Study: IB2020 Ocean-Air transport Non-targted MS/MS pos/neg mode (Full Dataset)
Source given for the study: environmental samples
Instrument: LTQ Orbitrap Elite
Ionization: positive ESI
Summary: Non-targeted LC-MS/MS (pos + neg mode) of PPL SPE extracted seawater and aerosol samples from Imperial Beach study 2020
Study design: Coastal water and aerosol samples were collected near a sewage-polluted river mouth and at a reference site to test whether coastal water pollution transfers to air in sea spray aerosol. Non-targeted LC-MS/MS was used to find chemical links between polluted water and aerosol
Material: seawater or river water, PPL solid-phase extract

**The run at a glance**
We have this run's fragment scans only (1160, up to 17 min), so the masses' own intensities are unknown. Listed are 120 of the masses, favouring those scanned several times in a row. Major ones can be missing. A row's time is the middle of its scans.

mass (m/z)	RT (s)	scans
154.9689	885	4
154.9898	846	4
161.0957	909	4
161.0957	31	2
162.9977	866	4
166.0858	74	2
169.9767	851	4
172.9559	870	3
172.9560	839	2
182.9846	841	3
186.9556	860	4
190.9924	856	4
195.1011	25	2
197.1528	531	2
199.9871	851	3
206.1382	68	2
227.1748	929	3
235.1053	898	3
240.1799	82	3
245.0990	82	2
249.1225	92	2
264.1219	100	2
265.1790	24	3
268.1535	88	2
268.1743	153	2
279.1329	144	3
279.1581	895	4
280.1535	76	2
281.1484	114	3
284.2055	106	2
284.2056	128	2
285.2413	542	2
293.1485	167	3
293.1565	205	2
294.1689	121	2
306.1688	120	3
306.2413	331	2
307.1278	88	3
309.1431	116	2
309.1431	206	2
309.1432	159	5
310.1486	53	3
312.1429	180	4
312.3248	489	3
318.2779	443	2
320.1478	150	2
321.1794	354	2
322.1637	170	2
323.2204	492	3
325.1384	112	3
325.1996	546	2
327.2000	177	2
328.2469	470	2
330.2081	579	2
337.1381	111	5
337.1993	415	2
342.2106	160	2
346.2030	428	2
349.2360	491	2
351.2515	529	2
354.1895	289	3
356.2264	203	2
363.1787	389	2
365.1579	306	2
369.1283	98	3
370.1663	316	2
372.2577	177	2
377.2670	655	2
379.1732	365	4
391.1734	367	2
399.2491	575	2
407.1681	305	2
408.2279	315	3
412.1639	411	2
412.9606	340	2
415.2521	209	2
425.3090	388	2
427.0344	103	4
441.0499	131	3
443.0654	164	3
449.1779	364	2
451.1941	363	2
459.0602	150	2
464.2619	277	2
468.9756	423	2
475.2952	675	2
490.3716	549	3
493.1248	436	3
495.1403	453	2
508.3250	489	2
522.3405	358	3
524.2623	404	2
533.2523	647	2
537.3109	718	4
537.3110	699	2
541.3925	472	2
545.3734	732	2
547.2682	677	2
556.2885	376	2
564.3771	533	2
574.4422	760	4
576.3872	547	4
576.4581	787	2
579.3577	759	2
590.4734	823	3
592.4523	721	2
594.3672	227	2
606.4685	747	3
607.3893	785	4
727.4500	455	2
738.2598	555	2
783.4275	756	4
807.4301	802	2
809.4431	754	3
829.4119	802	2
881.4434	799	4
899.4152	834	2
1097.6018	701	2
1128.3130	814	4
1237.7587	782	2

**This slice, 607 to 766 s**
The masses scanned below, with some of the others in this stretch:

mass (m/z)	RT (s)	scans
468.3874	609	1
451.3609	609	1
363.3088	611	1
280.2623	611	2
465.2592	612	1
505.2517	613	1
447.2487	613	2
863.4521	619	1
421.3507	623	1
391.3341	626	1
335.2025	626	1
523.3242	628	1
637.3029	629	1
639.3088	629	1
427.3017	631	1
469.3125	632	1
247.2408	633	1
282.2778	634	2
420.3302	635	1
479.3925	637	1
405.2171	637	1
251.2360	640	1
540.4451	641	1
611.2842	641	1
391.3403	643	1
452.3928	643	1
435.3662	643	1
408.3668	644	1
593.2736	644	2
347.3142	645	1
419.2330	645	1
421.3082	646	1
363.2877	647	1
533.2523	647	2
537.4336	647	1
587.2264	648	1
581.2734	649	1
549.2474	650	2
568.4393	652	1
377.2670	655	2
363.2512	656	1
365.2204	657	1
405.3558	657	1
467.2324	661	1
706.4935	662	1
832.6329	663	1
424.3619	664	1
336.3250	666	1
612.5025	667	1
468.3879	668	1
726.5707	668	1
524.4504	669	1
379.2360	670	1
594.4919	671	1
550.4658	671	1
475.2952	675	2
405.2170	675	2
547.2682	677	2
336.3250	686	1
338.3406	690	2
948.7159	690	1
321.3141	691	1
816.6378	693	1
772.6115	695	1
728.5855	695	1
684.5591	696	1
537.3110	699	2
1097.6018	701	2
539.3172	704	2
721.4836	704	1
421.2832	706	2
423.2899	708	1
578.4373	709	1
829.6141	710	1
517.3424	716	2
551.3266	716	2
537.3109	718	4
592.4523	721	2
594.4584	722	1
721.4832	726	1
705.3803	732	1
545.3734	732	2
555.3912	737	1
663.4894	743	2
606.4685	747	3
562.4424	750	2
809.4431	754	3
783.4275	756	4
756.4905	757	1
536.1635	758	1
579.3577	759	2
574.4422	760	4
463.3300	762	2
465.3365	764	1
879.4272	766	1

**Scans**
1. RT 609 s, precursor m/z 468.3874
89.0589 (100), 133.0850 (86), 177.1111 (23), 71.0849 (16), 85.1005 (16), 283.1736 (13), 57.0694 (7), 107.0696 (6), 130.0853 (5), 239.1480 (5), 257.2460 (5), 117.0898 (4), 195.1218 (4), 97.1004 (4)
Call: Tentatively Hexaethylene glycol monododecyl ether, CCCCCCCCCCCCOCCOCCOCCOCCOCCOCCO or a related isomer (C24H50O7, [M+NH4]+). Class: Organooxygen compounds.
Fragment ions:
  m/z 283.1736 C12H27O7+ (C12H27N lost)
  m/z 257.2460 C16H33O2+
  m/z 239.1480 C10H23O6+
  m/z 195.1218 C8H19O5+
  m/z 117.0898 C6H13O2+
  m/z 107.0696 C4H11O3+
  m/z 97.1004 C7H13+
  m/z 85.1005 C6H13+
  m/z 71.0849 C5H11+
  m/z 57.0694 C4H9+

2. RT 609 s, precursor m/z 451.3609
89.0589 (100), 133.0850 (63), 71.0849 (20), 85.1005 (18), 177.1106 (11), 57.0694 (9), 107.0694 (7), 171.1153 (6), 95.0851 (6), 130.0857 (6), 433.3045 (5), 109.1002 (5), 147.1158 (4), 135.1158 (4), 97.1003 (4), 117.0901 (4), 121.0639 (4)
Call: Elutes with scan 1, and the two masses fit one molecule, C24H50O7, as [M+NH4]+ there and [M+H]+ here. That would make the ion C24H51O7+.
Fragment ions:
  m/z 117.0901 C6H13O2+
  m/z 97.1003 C7H13+
  m/z 85.1005 C6H13+
  m/z 71.0849 C5H11+
  m/z 57.0694 C4H9+

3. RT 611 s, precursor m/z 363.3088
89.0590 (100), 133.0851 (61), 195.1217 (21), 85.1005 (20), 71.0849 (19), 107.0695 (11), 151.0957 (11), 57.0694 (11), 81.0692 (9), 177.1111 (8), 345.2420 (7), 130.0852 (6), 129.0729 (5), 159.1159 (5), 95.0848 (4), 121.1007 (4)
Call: Tentative: 3,6,9,12-Tetraoxatetracosan-1-ol (C20H42O5, [M+H]+), CCCCCCCCCCCCOCCOCCOCCOCCO, or a close isomer. Chain isomers are possible.
Fragment ions:
  m/z 195.1217 C8H19O5+ (C12H24 lost)
  m/z 151.0957 C6H15O4+
  m/z 107.0695 C4H11O3+
  m/z 85.1005 C6H13+
  m/z 71.0849 C5H11+
  m/z 57.0694 C4H9+

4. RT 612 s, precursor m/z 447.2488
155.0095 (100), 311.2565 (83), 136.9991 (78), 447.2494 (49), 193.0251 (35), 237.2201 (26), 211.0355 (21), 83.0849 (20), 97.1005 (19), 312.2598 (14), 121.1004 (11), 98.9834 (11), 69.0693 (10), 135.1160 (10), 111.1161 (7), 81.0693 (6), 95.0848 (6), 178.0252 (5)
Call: Best ion formula, uncertain: C22H40O7P+. Class: Glycerophospholipids.
Fragment ions:
  m/z 447.2494 C22H40O7P+ (precursor)
  m/z 311.2565 C19H35O3+ (C3H5O4P lost)
  m/z 237.2201 C16H29O+
  m/z 211.0355 C6H12O6P+
  m/z 193.0251 C6H10O5P+
  m/z 155.0095 C3H8O5P+
  m/z 136.9991 C3H6O4P+
  m/z 135.1160 C10H15+
  m/z 121.1004 C9H13+
  m/z 111.1161 C8H15+
  m/z 98.9834 H4O4P+
  m/z 97.1005 C7H13+
  m/z 95.0848 C7H11+
  m/z 83.0849 C6H11+
  m/z 81.0693 C6H9+
  m/z 69.0693 C5H9+

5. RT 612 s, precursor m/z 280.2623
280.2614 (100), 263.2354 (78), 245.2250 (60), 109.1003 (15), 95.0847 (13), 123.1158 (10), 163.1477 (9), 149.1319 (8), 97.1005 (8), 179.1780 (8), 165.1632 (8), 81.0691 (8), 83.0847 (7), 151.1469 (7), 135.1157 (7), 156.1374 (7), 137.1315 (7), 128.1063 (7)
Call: The ion is C18H34NO+.
Fragment ions:
  m/z 280.2614 C18H34NO+ (precursor)
  m/z 263.2354 C18H31O+ (NH3 lost)
  m/z 245.2250 C18H29+ (H2O + NH3 lost)
  m/z 179.1780 C13H23+ (C5H11NO lost)
  m/z 165.1632 C12H21+ (C6H13NO lost)
  m/z 163.1477 C12H19+ (C6H15NO lost)
  m/z 156.1374 C9H18NO+ (C9H16 lost)
  m/z 151.1469 C11H19+ (C7H15NO lost)
  m/z 149.1319 C11H17+ (C7H17NO lost)
  m/z 137.1315 C10H17+ (C8H17NO lost)
  m/z 135.1157 C10H15+ (C8H19NO lost)
  m/z 128.1063 C7H14NO+ (C11H20 lost)
  m/z 123.1158 C9H15+ (C9H19NO lost)
  m/z 109.1003 C8H13+ (C10H21NO lost)
  m/z 97.1005 C7H13+ (C11H21NO lost)
  m/z 95.0847 C7H11+ (C11H23NO lost)
  m/z 83.0847 C6H11+ (C12H23NO lost)
  m/z 81.0691 C6H9+ (C12H25NO lost)

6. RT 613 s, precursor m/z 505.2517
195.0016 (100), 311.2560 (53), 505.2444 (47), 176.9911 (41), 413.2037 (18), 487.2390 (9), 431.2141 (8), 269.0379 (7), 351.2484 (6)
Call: Lipid LPG 16:1 (C22H43O9P, [M+Na]+); chains and positions are not fixed.
Fragment ions:
  m/z 505.2444 C22H43NaO9P+ (precursor)
  m/z 487.2390 C22H41NaO8P+ (H2O lost)
  m/z 431.2141 C19H37NaO7P+ (C3H6O2 lost)
  m/z 413.2037 C19H35NaO6P+ (C3H8O3 lost)
  m/z 351.2484 C19H36NaO4+ (C3H7O5P lost)
  m/z 311.2560 C19H35O3+ (C3H8NaO6P lost)
  m/z 269.0379 C6H15NaO8P+
  m/z 195.0016 C3H9NaO6P+
  m/z 176.9911 C3H7NaO5P+

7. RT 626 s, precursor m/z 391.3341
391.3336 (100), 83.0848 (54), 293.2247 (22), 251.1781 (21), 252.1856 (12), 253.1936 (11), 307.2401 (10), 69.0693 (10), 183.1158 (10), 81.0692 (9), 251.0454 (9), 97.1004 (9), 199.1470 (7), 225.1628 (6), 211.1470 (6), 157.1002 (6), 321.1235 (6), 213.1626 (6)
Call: The ion is C29H43+. Class: Steroids and steroid derivatives.
Fragment ions:
  m/z 391.3336 C29H43+ (precursor)
  m/z 307.2401 C23H31+ (C6H12 lost)
  m/z 293.2247 C22H29+ (C7H14 lost)
  m/z 253.1936 C19H25+ (C10H18 lost)
  m/z 252.1856 C19H24+•
  m/z 251.1781 C19H23+ (C10H20 lost)
  m/z 225.1628 C17H21+ (C12H22 lost)
  m/z 213.1626 C16H21+ (C13H22 lost)
  m/z 211.1470 C16H19+ (C13H24 lost)
  m/z 199.1470 C15H19+ (C14H24 lost)
  m/z 183.1158 C14H15+
  m/z 157.1002 C12H13+
  m/z 97.1004 C7H13+
  m/z 83.0848 C6H11+
  m/z 81.0692 C6H9+
  m/z 69.0693 C5H9+
Possible structures for C29H46O2 [M+H-2H2O]+ (probability):
  CCC(C=CC(C)C1CC=C2C3=C(CCC21C)C1(C)CCC(O)CC1(O)CC3)C(C)C (0.10)
  none of these (0.90)

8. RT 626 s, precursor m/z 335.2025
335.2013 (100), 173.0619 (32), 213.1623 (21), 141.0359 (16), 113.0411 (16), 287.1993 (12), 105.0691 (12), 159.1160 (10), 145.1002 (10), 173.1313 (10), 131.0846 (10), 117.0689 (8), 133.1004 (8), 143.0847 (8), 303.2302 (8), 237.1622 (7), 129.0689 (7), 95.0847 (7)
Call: Best ion formula, uncertain: C20H31O2S+.
Fragment ions:
  m/z 335.2013 C20H31O2S+ (precursor)
  m/z 303.2302 C20H31O2+ (S lost)
  m/z 287.1993 C19H27O2+ (CH4S lost)
  m/z 237.1622 C18H21+
  m/z 213.1623 C16H21+ (C4H10O2S lost)
  m/z 173.1313 C13H17+ (C7H14O2S lost)
  m/z 173.0619 C8H13O2S+ (C12H18 lost)
  m/z 159.1160 C12H15+ (C8H16O2S lost)
  m/z 145.1002 C11H13+ (C9H18O2S lost)
  m/z 143.0847 C11H11+ (C9H20O2S lost)
  m/z 141.0359 C7H9OS+ (C13H22O lost)
  m/z 133.1004 C10H13+
  m/z 131.0846 C10H11+
  m/z 129.0689 C10H9+
  m/z 117.0689 C9H9+
  m/z 113.0411 C6H9S+
  m/z 105.0691 C8H9+
  m/z 95.0847 C7H11+

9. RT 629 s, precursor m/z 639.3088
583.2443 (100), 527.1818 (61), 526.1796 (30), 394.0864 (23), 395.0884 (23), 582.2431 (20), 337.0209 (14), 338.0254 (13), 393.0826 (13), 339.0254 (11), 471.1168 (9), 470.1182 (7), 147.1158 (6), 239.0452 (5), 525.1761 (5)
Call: Best ion formula, uncertain: C33H51O8P2+. What was isolated is the M+2 isotope of that ion.

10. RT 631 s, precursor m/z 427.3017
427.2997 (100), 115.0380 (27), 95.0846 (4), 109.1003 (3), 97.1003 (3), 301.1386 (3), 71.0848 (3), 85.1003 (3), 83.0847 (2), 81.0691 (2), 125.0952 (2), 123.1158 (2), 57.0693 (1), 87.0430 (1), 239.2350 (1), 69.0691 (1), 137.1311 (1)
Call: Tentatively 2-hexadecoxy-6-(hydroxymethyl)oxane-3,4,5-triol, CCCCCCCCCCCCCCCCOC1OC(CO)C(O)C(O)C1O or a related isomer (C22H44O6, [M+Na]+). A better scan would help confirm this.
Fragment ions:
  m/z 427.2997 C22H44NaO6+ (precursor)
  m/z 239.2350 C16H31O+ (C6H13NaO5 lost)
  m/z 137.1311 C10H17+
  m/z 125.0952 C8H13O+
  m/z 123.1158 C9H15+
  m/z 115.0380 C5H7O3+
  m/z 109.1003 C8H13+
  m/z 97.1003 C7H13+
  m/z 95.0846 C7H11+
  m/z 87.0430 C4H7O2+
  m/z 85.1003 C6H13+
  m/z 83.0847 C6H11+
  m/z 81.0691 C6H9+
  m/z 71.0848 C5H11+
  m/z 69.0691 C5H9+
  m/z 57.0693 C4H9+

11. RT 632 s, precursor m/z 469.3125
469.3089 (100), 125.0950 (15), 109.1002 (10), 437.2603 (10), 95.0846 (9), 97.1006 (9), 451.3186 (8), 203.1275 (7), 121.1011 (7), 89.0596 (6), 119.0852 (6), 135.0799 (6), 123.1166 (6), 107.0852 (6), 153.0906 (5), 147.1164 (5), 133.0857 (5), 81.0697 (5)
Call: By mass alone: 135.0799 C9H11O+, 125.0950 C8H13O+, 119.0852 C9H11+, 109.1002 C8H13+, 107.0852 C8H11+, 97.1006 C7H13+, 95.0846 C7H11+, 81.0697 C6H9+.

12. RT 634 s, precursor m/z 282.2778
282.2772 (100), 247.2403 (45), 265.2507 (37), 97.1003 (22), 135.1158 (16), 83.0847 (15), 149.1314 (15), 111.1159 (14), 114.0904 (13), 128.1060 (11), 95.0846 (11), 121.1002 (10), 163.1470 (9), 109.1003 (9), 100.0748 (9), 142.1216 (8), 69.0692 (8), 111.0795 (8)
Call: A weak lead: FA 18:1 amide, C18H35NO, [M+H]+.
Fragment ions:
  m/z 282.2772 C18H36NO+ (precursor)
  m/z 265.2507 C18H33O+ (NH3 lost)
  m/z 247.2403 C18H31+ (H2O + NH3 lost)
  m/z 149.1314 C11H17+
  m/z 142.1216 C8H16NO+ (C10H20 lost)
  m/z 135.1158 C10H15+
  m/z 128.1060 C7H14NO+ (C11H22 lost)
  m/z 121.1002 C9H13+
  m/z 114.0904 C6H12NO+ (C12H24 lost)
  m/z 111.1159 C8H15+ (C10H21NO lost)
  m/z 111.0795 C7H11O+ (C11H25N lost)
  m/z 109.1003 C8H13+ (C10H23NO lost)
  m/z 100.0748 C5H10NO+ (C13H26 lost)
  m/z 97.1003 C7H13+ (C11H23NO lost)
  m/z 95.0846 C7H11+ (C11H25NO lost)
  m/z 83.0847 C6H11+ (C12H25NO lost)
  m/z 69.0692 C5H9+

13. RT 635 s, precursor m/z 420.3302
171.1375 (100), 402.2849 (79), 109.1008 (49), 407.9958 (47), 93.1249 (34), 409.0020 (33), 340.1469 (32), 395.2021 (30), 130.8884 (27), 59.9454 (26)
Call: Best ion formula, uncertain: C22H46NO6+.

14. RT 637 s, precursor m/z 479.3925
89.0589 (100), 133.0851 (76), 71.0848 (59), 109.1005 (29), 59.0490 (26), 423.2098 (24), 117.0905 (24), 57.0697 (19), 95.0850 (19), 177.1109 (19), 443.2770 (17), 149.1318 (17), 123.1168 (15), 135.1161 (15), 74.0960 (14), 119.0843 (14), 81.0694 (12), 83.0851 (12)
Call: Likely formula C26H54O7 ([M+H]+, ion C26H55O7+). Class: Organooxygen compounds.
Fragment ions:
  m/z 149.1318 C11H17+
  m/z 135.1161 C10H15+
  m/z 123.1168 C9H15+
  m/z 119.0843 C9H11+
  m/z 117.0905 C6H13O2+
  m/z 109.1005 C8H13+
  m/z 95.0850 C7H11+
  m/z 83.0851 C6H11+
  m/z 81.0694 C6H9+
  m/z 71.0848 C5H11+
  m/z 59.0490 C3H7O+
  m/z 57.0697 C4H9+

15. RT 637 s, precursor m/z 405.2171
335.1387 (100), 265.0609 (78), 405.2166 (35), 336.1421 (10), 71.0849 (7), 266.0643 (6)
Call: Likely formula C23H33O4P ([M+H]+, ion C23H34O4P+). Class: Organic phosphoric acids and derivatives.
Fragment ions:
  m/z 405.2166 C23H34O4P+ (precursor)
  m/z 335.1387 C18H24O4P+ (C5H10 lost)
  m/z 265.0609 C13H14O4P+ (C10H20 lost)
  m/z 71.0849 C5H11+
Possible structures for C23H33O4P [M+H]+ (probability):
  CCC(C)(C)c1ccc(OP(=O)(OC)Oc2ccc(C(C)(C)CC)cc2)cc1 (in silico) (0.17)
  none of these (0.83)

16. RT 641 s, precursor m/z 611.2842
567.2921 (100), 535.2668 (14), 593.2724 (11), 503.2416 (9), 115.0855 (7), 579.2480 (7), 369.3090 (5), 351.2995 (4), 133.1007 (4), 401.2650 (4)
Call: Likely formula C35H38N4O6 ([M+H]+, ion C35H39N4O6+). Class: Tetrapyrroles and derivatives.
Fragment ions:
  m/z 593.2724 C35H37N4O5+ (H2O lost)
  m/z 567.2921 C34H39N4O4+ (CO2 lost)
  m/z 535.2668 C33H35N4O3+ (C2H4O3 lost)
  m/z 503.2416 C32H31N4O2+ (C3H8O4 lost)
  m/z 133.1007 C10H13+
  m/z 115.0855 C5H11N2O+
Possible structures for C35H38N4O6 [M+H]+ (probability):
  CCC1c2cc3[nH]c4c(c3C)C(=O)C(C(=O)O)c4c3nc(cc4[nH]c(cc(n2)C1C)c(C(C)=O)c4C)C(C)C3CCC(=O)OC (0.19)
  CCC1c2cc3[nH]c4c(c3C)C(=O)C(C(=O)OC)c4c3nc(cc4[nH]c(cc(n2)C1C)c(C(C)=O)c4C)C(C)C3CCC(=O)O (0.04)
  none of these (0.77)

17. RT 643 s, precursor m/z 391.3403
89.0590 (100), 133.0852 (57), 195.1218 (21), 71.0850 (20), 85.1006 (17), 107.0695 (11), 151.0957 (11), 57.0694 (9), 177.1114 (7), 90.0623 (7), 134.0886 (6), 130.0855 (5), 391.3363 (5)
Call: Tentatively 2-[2-[2-(2-tetradecoxyethoxy)ethoxy]ethoxy]ethanol, CCCCCCCCCCCCCCOCCOCCOCCOCCO or a related isomer (C22H46O5, [M+H]+). Class: Organooxygen compounds.
Fragment ions:
  m/z 391.3363 C22H47O5+ (precursor)
  m/z 195.1218 C8H19O5+ (C14H28 lost)
  m/z 151.0957 C6H15O4+
  m/z 107.0695 C4H11O3+
  m/z 85.1006 C6H13+
  m/z 71.0850 C5H11+
  m/z 57.0694 C4H9+

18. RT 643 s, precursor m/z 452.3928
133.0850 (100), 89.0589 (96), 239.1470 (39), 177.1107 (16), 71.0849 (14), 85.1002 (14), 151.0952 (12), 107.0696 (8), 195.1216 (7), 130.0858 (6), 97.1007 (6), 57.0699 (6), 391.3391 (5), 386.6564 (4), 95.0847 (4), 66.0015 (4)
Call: Likely CCCCCCCCCCCCCCOCCOCCOCCOCCOCCO or a close isomer (C24H50O6, [M+NH4]+). Class: Organooxygen compounds.
Fragment ions:
  m/z 391.3391 C22H47O5+ (C2H7NO lost)
  m/z 239.1470 C10H23O6+
  m/z 195.1216 C8H19O5+
  m/z 151.0952 C6H15O4+
  m/z 107.0696 C4H11O3+
  m/z 97.1007 C7H13+
  m/z 95.0847 C7H11+
  m/z 85.1002 C6H13+
  m/z 71.0849 C5H11+
  m/z 57.0699 C4H9+

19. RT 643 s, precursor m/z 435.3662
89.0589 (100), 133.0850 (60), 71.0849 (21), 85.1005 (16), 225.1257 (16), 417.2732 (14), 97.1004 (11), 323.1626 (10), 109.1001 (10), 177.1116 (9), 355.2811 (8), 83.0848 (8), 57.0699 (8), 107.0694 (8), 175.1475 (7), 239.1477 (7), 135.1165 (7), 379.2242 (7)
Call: Appears at about the same time as scan 18, and the two masses fit one molecule, C24H50O6, as [M+NH4]+ there and [M+H]+ here. The ion is then C24H51O6+.
Fragment ions:
  m/z 355.2811 C21H39O4+
  m/z 239.1477 C10H23O6+ (C14H28 lost)
  m/z 175.1475 C13H19+
  m/z 135.1165 C10H15+
  m/z 109.1001 C8H13+
  m/z 107.0694 C4H11O3+
  m/z 97.1004 C7H13+
  m/z 85.1005 C6H13+
  m/z 83.0848 C6H11+
  m/z 71.0849 C5H11+
  m/z 57.0699 C4H9+
Possible structures for C24H50O6 [M+H]+ (probability):
  CCCCCCCCCCCCCCOCCOCCOCCOCCOCCO (0.53)
  none of these (0.47)

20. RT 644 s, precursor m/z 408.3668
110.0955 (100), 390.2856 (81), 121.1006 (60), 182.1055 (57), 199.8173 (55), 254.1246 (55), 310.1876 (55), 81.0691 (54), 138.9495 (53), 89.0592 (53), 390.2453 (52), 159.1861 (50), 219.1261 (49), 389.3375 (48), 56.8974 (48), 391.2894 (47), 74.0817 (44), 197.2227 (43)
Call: The ion is C22H50NO5+. A better scan would help confirm this.

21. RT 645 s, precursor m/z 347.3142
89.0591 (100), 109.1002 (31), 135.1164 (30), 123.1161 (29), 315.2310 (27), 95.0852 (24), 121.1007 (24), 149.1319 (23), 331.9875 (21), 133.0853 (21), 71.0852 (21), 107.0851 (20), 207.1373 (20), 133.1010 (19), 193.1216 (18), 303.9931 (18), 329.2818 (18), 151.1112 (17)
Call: Best ion formula, uncertain: C20H43O4+.
Fragment ions:
  m/z 151.1112 C10H15O+
  m/z 149.1319 C11H17+
  m/z 135.1164 C10H15+
  m/z 133.1010 C10H13+
  m/z 123.1161 C9H15+
  m/z 121.1007 C9H13+
  m/z 109.1002 C8H13+
  m/z 107.0851 C8H11+
  m/z 95.0852 C7H11+
  m/z 71.0852 C5H11+
Possible structures for C20H42O4 [M+H]+ (probability):
  2-[2-(2-tetradecoxyethoxy)ethoxy]ethanol, CCCCCCCCCCCCCCOCCOCCOCCO (0.09)
  icosane-1,2,3,4-tetrol, CCCCCCCCCCCCCCCCC(O)C(O)C(O)CO (0.05)
  none of these (0.86)

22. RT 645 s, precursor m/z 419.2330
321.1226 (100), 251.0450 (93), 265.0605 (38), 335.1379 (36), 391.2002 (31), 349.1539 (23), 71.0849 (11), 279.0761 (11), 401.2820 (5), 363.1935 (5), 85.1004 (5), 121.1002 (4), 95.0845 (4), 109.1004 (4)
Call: Precursor loses C2H4 to 391.2002. By mass alone: 85.1004 C6H13+, 71.0849 C5H11+. Formula candidates: C25H36ClO3+, score 0.12.

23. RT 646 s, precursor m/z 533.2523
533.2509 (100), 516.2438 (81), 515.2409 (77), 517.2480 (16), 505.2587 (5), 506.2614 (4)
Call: Best ion formula, uncertain: C33H33N4O3+.

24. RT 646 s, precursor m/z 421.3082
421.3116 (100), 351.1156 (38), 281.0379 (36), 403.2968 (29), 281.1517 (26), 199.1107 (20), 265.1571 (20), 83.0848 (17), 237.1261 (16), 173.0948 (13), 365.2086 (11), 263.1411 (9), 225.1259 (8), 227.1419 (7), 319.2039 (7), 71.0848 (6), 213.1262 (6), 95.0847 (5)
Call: Precursor loses H2O to 403.2968. By mass alone: 95.0847 C7H11+, 83.0848 C6H11+, 71.0848 C5H11+.

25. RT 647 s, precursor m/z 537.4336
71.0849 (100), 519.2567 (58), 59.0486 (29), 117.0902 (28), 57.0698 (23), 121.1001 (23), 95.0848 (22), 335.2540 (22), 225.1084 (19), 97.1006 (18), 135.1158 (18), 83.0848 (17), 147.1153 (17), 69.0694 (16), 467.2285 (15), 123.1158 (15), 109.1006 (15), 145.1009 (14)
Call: Likely formula C29H60O8 ([M+H]+, ion C29H61O8+). Class: Organooxygen compounds. A better scan would help confirm this.
Fragment ions:
  m/z 147.1153 C11H15+
  m/z 145.1009 C11H13+
  m/z 135.1158 C10H15+
  m/z 123.1158 C9H15+
  m/z 121.1001 C9H13+
  m/z 117.0902 C6H13O2+
  m/z 109.1006 C8H13+
  m/z 97.1006 C7H13+
  m/z 95.0848 C7H11+
  m/z 83.0848 C6H11+
  m/z 71.0849 C5H11+
  m/z 69.0694 C5H9+
  m/z 59.0486 C3H7O+
  m/z 57.0698 C4H9+
Possible structures for C29H60O8 [M+H]+ (probability):
  CCCCCCCCOCC(C)OCC(C)OCC(C)OCC(C)OCC(C)OCC(C)OCC(C)O (in silico) (0.10)
  none of these (0.90)

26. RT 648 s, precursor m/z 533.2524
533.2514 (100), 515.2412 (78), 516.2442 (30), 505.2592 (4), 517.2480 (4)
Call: Best ion formula, uncertain: C33H33N4O3+.
Fragment ions:
  m/z 533.2514 C33H33N4O3+ (precursor)
  m/z 515.2412 C33H31N4O2+ (H2O lost)

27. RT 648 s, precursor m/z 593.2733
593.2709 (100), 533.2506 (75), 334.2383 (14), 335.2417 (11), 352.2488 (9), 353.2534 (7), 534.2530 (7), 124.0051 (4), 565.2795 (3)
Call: Best ion formula, uncertain: C35H37N4O5+. A better scan would help confirm this.
Fragment ions:
  m/z 593.2709 C35H37N4O5+ (precursor)
  m/z 533.2506 C33H33N4O3+ (C2H4O2 lost)
  m/z 334.2383 C23H30N2+•

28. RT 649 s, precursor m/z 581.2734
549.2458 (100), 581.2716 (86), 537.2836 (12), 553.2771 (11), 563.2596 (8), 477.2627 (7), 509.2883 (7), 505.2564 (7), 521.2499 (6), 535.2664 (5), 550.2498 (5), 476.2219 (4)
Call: Likely formula C34H36N4O5 ([M+H]+, ion C34H37N4O5+). Class: Tetrapyrroles and derivatives.
Fragment ions:
  m/z 581.2716 C34H37N4O5+ (precursor)
  m/z 553.2771 C33H37N4O4+ (CO lost)
  m/z 549.2458 C33H33N4O4+ (CH4O lost)
  m/z 537.2836 C33H37N4O3+ (CO2 lost)
  m/z 535.2664 C33H35N4O3+ (CH2O2 lost)
  m/z 521.2499 C32H33N4O3+ (C2H4O2 lost)
  m/z 509.2883 C32H37N4O2+ (C2O3 lost)
  m/z 505.2564 C32H33N4O2+ (C2H4O3 lost)
Possible structures for C34H36N4O5 [M+H]+ (probability):
  C=CC1=C(C)c2cc3nc(c4c5[nH]c(cc6[nH]c(cc1n2)C(C)C6CC)c(C)c5C(=O)OC4=O)C(CCC(=O)OC)C3C (0.33)
  none of these (0.67)

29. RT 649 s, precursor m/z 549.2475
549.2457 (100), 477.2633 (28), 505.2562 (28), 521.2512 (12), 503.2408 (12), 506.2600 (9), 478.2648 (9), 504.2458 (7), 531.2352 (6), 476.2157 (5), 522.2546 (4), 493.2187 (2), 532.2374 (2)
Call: The ion is C33H33N4O4+.

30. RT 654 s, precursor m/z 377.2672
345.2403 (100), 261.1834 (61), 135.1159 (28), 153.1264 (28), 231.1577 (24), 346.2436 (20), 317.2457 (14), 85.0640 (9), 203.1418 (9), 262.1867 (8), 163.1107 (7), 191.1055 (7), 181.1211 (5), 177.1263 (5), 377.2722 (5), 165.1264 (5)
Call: Likely formula C23H36O4 ([M+H]+, ion C23H37O4+).
Fragment ions:
  m/z 345.2403 C22H33O3+ (CH4O lost)
  m/z 317.2457 C21H33O2+ (C2H4O2 lost)
  m/z 261.1834 C17H25O2+ (C6H12O2 lost)
  m/z 231.1577 C12H23O4+ (C11H14 lost)
  m/z 203.1418 C14H19O+ (C9H18O3 lost)
  m/z 191.1055 C12H15O2+ (C11H22O2 lost)
  m/z 181.1211 C11H17O2+ (C12H20O2 lost)
  m/z 177.1263 C12H17O+
  m/z 165.1264 C11H17O+
  m/z 163.1107 C11H15O+
  m/z 153.1264 C10H17O+
  m/z 135.1159 C10H15+
  m/z 85.0640 C5H9O+

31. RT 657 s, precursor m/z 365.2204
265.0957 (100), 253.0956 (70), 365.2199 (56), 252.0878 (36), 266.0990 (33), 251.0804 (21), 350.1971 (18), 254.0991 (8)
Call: Likely formula C23H28N2O2 ([M+H]+, ion C23H29N2O2+). Class: Anthracenes.
Fragment ions:
  m/z 365.2199 C23H29N2O2+ (precursor)
  m/z 350.1971 C22H26N2O2+•
  m/z 265.0957 C16H13N2O2+ (C7H16 lost)
  m/z 253.0956 C15H13N2O2+ (C8H16 lost)
  m/z 252.0878 C15H12N2O2+•
  m/z 251.0804 C15H11N2O2+ (C8H18 lost)
Possible structures for C23H28N2O2 [M+H]+ (probability):
  1-(methylamino)-4-(octylamino)anthracene-9,10-dione, CCCCCCCCNc1ccc(NC)c2c1C(=O)c1ccccc1C2=O (0.47)
  1-(2-ethylhexylamino)-4-(methylamino)anthracene-9,10-dione, CCCCC(CC)CNc1ccc(NC)c2c1C(=O)c1ccccc1C2=O (0.18)
  none of these (0.35)

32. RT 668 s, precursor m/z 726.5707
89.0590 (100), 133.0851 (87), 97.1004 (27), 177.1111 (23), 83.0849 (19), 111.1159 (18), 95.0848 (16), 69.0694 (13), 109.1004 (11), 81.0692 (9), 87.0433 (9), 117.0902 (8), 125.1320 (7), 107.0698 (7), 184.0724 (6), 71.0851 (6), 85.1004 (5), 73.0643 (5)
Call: Tentatively CCCCCCCCC=CCCCCCCCCOCCOCCOCCOCCOCCOCCOCCOCCOCCOCCO or a related isomer (C38H76O11, [M+NH4]+). Class: Organooxygen compounds.
Fragment ions:
  m/z 125.1320 C9H17+
  m/z 117.0902 C6H13O2+
  m/z 111.1159 C8H15+
  m/z 109.1004 C8H13+
  m/z 107.0698 C4H11O3+
  m/z 97.1004 C7H13+
  m/z 95.0848 C7H11+
  m/z 87.0433 C4H7O2+
  m/z 85.1004 C6H13+
  m/z 83.0849 C6H11+
  m/z 81.0692 C6H9+
  m/z 73.0643 C4H9O+
  m/z 71.0851 C5H11+
  m/z 69.0694 C5H9+

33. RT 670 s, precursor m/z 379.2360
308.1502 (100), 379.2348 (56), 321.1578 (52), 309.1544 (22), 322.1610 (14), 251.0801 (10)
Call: Likely formula C24H30N2O2 ([M+H]+, ion C24H31N2O2+). Class: Anthracenes.
Fragment ions:
  m/z 379.2348 C24H31N2O2+ (precursor)
  m/z 321.1578 C20H21N2O2+ (C4H10 lost)
  m/z 308.1502 C19H20N2O2+•
  m/z 251.0801 C15H11N2O2+ (C9H20 lost)
Possible structures for C24H30N2O2 [M+H]+ (probability):
  1,4-bis(pentylamino)anthracene-9,10-dione, CCCCCNc1ccc(NCCCCC)c2c1C(=O)c1ccccc1C2=O (0.48)
  1,4-bis(3-methylbutylamino)anthracene-9,10-dione, CC(C)CCNc1ccc(NCCC(C)C)c2c1C(=O)c1ccccc1C2=O (0.05)
  1,4-bis(2-methylbutylamino)anthracene-9,10-dione, CCC(C)CNc1ccc(NCC(C)CC)c2c1C(=O)c1ccccc1C2=O (0.04)
  1,5-bis(pentylamino)anthracene-9,10-dione, CCCCCNc1cccc2c1C(=O)c1cccc(NCCCCC)c1C2=O (0.03)
  none of these (0.40)

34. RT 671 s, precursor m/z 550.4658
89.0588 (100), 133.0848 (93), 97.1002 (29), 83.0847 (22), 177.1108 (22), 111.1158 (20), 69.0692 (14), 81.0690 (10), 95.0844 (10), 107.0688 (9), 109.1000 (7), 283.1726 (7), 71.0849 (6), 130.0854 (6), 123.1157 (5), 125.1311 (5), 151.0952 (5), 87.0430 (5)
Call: Tentatively CCCCCCCCC=CCCCCCCCCOCCOCCOCCOCCOCCOCCO or a related isomer (C30H60O7, [M+NH4]+). Class: Organooxygen compounds.
Fragment ions:
  m/z 283.1726 C12H27O7+
  m/z 151.0952 C6H15O4+
  m/z 125.1311 C9H17+
  m/z 123.1157 C9H15+
  m/z 111.1158 C8H15+
  m/z 109.1000 C8H13+
  m/z 107.0688 C4H11O3+
  m/z 97.1002 C7H13+
  m/z 95.0844 C7H11+
  m/z 87.0430 C4H7O2+
  m/z 83.0847 C6H11+
  m/z 81.0690 C6H9+
  m/z 71.0849 C5H11+
  m/z 69.0692 C5H9+

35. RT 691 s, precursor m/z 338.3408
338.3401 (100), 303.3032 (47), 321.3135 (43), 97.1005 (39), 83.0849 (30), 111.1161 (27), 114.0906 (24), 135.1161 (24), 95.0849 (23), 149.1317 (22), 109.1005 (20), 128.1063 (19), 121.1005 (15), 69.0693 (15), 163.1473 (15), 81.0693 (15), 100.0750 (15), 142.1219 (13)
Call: [M+H]+ of FA 22:1 amide, C22H43NO; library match, given at the level the spectrum supports. (fatty acid amide).
Fragment ions:
  m/z 338.3401 C22H44NO+ (precursor)
  m/z 321.3135 C22H41O+ (NH3 lost)
  m/z 303.3032 C22H39+ (H2O + NH3 lost)
  m/z 163.1473 C12H19+
  m/z 149.1317 C11H17+
  m/z 142.1219 C8H16NO+ (C14H28 lost)
  m/z 135.1161 C10H15+
  m/z 128.1063 C7H14NO+
  m/z 121.1005 C9H13+
  m/z 114.0906 C6H12NO+
  m/z 111.1161 C8H15+
  m/z 109.1005 C8H13+
  m/z 100.0750 C5H10NO+
  m/z 97.1005 C7H13+
  m/z 95.0849 C7H11+
  m/z 83.0849 C6H11+
  m/z 81.0693 C6H9+

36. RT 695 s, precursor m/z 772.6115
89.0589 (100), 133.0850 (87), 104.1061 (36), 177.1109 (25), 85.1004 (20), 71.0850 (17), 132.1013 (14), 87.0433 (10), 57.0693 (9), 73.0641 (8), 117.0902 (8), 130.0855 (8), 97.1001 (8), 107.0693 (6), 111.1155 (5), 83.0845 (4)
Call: The ion is C40H86NO12+. Class: Organooxygen compounds.
Fragment ions:
  m/z 177.1109 C8H17O4+
  m/z 133.0850 C6H13O3+
  m/z 117.0902 C6H13O2+
  m/z 111.1155 C8H15+
  m/z 107.0693 C4H11O3+
  m/z 97.1001 C7H13+
  m/z 89.0589 C4H9O2+
  m/z 87.0433 C4H7O2+
  m/z 85.1004 C6H13+
  m/z 83.0845 C6H11+
  m/z 73.0641 C4H9O+
  m/z 71.0850 C5H11+
  m/z 57.0693 C4H9+

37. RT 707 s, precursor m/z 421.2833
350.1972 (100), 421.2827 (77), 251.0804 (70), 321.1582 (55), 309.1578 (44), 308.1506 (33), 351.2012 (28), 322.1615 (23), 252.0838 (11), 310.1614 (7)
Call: Likely formula C27H36N2O2 ([M+H]+, ion C27H37N2O2+). Class: Anthracenes.
Fragment ions:
  m/z 421.2827 C27H37N2O2+ (precursor)
  m/z 350.1972 C22H26N2O2+•
  m/z 321.1582 C20H21N2O2+ (C7H16 lost)
  m/z 309.1578 C19H21N2O2+ (C8H16 lost)
  m/z 308.1506 C19H20N2O2+•
  m/z 251.0804 C15H11N2O2+ (C12H26 lost)
Possible structures for C27H36N2O2 [M+H]+ (probability):
  1-(2-ethylhexylamino)-4-(pentylamino)anthracene-9,10-dione, CCCCCNc1ccc(NCC(CC)CCCC)c2c1C(=O)c1ccccc1C2=O (0.10)
  CCCCCCCCNc1ccc(NCCCCC)c2c1C(=O)c1ccccc1C2=O (in silico) (0.09)
  CCCCC(CC)CNc1ccc(NCCC(C)C)c2c1C(=O)c1ccccc1C2=O (0.09)
  none of these (0.72)

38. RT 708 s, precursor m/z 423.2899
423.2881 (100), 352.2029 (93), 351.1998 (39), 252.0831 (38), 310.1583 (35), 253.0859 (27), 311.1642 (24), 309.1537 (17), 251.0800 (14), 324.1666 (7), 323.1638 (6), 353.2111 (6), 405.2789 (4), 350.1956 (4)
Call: Best ion formula, uncertain: C27H37N2O2+. What was isolated is the M+2 isotope of that ion.

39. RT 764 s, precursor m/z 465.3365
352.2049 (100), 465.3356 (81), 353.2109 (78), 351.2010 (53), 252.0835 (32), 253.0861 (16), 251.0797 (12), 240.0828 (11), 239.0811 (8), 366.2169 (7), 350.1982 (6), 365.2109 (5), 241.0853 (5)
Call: Best ion formula, uncertain: C30H43N2O2+. What was isolated is the M+2 isotope of that ion.

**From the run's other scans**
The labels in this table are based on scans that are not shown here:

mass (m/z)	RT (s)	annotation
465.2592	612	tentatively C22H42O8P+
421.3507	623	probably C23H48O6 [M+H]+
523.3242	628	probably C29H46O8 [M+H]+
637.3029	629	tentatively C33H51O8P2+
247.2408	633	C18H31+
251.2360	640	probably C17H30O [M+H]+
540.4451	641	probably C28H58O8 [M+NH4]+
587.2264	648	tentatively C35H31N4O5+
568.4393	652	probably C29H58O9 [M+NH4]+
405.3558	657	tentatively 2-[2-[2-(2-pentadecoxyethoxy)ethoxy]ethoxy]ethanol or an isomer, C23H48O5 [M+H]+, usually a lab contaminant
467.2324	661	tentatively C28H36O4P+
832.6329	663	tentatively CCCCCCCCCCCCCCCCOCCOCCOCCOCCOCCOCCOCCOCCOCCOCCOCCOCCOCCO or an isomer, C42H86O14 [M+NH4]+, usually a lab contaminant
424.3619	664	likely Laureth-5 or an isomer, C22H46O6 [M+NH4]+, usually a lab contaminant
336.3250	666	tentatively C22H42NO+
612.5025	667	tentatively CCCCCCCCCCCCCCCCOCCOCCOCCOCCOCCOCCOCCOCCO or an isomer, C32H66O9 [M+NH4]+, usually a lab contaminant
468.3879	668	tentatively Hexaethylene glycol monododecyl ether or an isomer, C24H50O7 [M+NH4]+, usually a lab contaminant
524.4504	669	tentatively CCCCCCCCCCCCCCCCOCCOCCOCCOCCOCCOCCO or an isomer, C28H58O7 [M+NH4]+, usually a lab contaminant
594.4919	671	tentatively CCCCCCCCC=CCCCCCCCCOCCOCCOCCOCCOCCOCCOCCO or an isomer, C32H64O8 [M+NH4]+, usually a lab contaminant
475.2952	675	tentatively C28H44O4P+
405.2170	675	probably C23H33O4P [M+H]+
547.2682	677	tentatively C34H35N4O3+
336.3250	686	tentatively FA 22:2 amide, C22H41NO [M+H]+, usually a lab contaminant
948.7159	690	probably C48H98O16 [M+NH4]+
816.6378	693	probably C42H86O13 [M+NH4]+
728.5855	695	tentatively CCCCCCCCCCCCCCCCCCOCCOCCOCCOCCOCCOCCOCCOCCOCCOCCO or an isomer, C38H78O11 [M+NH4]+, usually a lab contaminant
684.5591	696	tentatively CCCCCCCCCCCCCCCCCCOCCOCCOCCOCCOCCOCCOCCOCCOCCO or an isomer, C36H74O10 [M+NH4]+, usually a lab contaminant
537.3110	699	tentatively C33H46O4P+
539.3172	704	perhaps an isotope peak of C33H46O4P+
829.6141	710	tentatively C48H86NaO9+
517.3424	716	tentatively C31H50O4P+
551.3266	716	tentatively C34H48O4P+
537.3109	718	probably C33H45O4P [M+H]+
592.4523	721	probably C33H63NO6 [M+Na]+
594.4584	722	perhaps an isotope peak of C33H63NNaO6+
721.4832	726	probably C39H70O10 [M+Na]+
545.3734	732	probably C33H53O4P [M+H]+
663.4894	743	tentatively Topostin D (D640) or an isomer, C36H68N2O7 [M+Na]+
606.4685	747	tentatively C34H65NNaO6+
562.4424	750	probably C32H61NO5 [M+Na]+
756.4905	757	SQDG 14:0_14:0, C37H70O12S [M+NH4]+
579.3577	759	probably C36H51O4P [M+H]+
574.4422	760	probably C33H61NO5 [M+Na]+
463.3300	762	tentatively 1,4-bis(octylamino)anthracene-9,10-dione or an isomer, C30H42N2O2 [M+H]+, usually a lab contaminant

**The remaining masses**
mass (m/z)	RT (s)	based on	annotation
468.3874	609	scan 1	tentatively Hexaethylene glycol monododecyl ether or an isomer, C24H50O7 [M+NH4]+, usually a lab contaminant
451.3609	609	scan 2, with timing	probably [M+H]+ of the molecule that gives 468.3874 (tentatively Hexaethylene glycol monododecyl ether or an isomer), usually a lab contaminant
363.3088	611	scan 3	tentatively 3,6,9,12-Tetraoxatetracosan-1-ol or an isomer, C20H42O5 [M+H]+, usually a lab contaminant
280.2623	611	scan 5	C18H34NO+
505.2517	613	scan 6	LPG 16:1, C22H43O9P [M+Na]+
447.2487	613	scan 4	tentatively C22H40O7P+
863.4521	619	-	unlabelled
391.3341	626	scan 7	C29H43+
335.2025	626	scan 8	tentatively C20H31O2S+
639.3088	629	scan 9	perhaps an isotope peak of C33H51O8P2+
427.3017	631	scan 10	tentatively 2-hexadecoxy-6-(hydroxymethyl)oxane-3,4,5-triol or an isomer, C22H44O6 [M+Na]+
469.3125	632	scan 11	unlabelled
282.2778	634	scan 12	tentatively FA 18:1 amide, C18H35NO [M+H]+, usually a lab contaminant
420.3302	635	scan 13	tentatively C22H46NO6+
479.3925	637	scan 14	probably C26H54O7 [M+H]+
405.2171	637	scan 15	probably C23H33O4P [M+H]+
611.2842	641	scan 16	probably C35H38N4O6 [M+H]+
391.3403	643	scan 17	tentatively 2-[2-[2-(2-tetradecoxyethoxy)ethoxy]ethoxy]ethanol or an isomer, C22H46O5 [M+H]+, usually a lab contaminant
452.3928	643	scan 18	likely CCCCCCCCCCCCCCOCCOCCOCCOCCOCCO or an isomer, C24H50O6 [M+NH4]+, usually a lab contaminant
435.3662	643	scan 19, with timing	probably [M+H]+ of the molecule that gives 452.3928 (likely CCCCCCCCCCCCCCOCCOCCOCCOCCOCCO or an isomer), usually a lab contaminant
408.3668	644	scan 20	probably C22H50NO5+
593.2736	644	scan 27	tentatively C35H37N4O5+
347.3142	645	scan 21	tentatively C20H43O4+
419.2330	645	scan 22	unlabelled
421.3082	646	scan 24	unlabelled
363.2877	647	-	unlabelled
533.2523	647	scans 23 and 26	tentatively C33H33N4O3+
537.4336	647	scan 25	probably C29H60O8 [M+H]+
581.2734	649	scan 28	probably C34H36N4O5 [M+H]+
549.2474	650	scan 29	probably C33H33N4O4+
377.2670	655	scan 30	probably C23H36O4 [M+H]+
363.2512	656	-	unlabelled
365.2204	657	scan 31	probably C23H28N2O2 [M+H]+
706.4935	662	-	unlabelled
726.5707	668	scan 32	tentatively CCCCCCCCC=CCCCCCCCCOCCOCCOCCOCCOCCOCCOCCOCCOCCOCCO or an isomer, C38H76O11 [M+NH4]+, usually a lab contaminant
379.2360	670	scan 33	probably C24H30N2O2 [M+H]+
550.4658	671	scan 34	tentatively CCCCCCCCC=CCCCCCCCCOCCOCCOCCOCCOCCOCCO or an isomer, C30H60O7 [M+NH4]+, usually a lab contaminant
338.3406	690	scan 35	putatively FA 22:1 amide, C22H43NO [M+H]+, usually a lab contaminant
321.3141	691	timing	probably [M+H-NH3]+ of the molecule that gives 338.3406 (putatively FA 22:1 amide), usually a lab contaminant
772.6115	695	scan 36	C40H86NO12+
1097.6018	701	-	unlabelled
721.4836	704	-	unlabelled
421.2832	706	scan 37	probably C27H36N2O2 [M+H]+
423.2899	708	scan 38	perhaps an isotope peak of C27H37N2O2+
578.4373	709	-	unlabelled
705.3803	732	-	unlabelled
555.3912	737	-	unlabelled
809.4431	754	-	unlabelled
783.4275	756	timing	probably [M+2Na-H]+ of the molecule that gives 756.4905 (SQDG 14:0_14:0)
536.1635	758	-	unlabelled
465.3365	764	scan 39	perhaps an isotope peak of C30H43N2O2+
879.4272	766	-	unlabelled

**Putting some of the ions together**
- At 609 s, 2 masses probably come from one molecule, tentatively Hexaethylene glycol monododecyl ether or an isomer (C24H50O7), usually a lab contaminant: 468.3874 [M+NH4]+ and 451.3609 [M+H]+.
- At 643 s, 2 masses probably come from one molecule, likely CCCCCCCCCCCCCCOCCOCCOCCOCCOCCO or an isomer (C24H50O6), usually a lab contaminant: 452.3928 [M+NH4]+ and 435.3662 [M+H]+.
- At 690 s, 2 masses probably come from one molecule, putatively FA 22:1 amide (C22H43NO), usually a lab contaminant: 338.3406 [M+H]+ and 321.3141 [M+H-NH3]+.
- At 757 s, 2 masses probably come from one molecule, SQDG 14:0_14:0 (C37H70O12S): 756.4905 [M+NH4]+ and 783.4275 [M+2Na-H]+.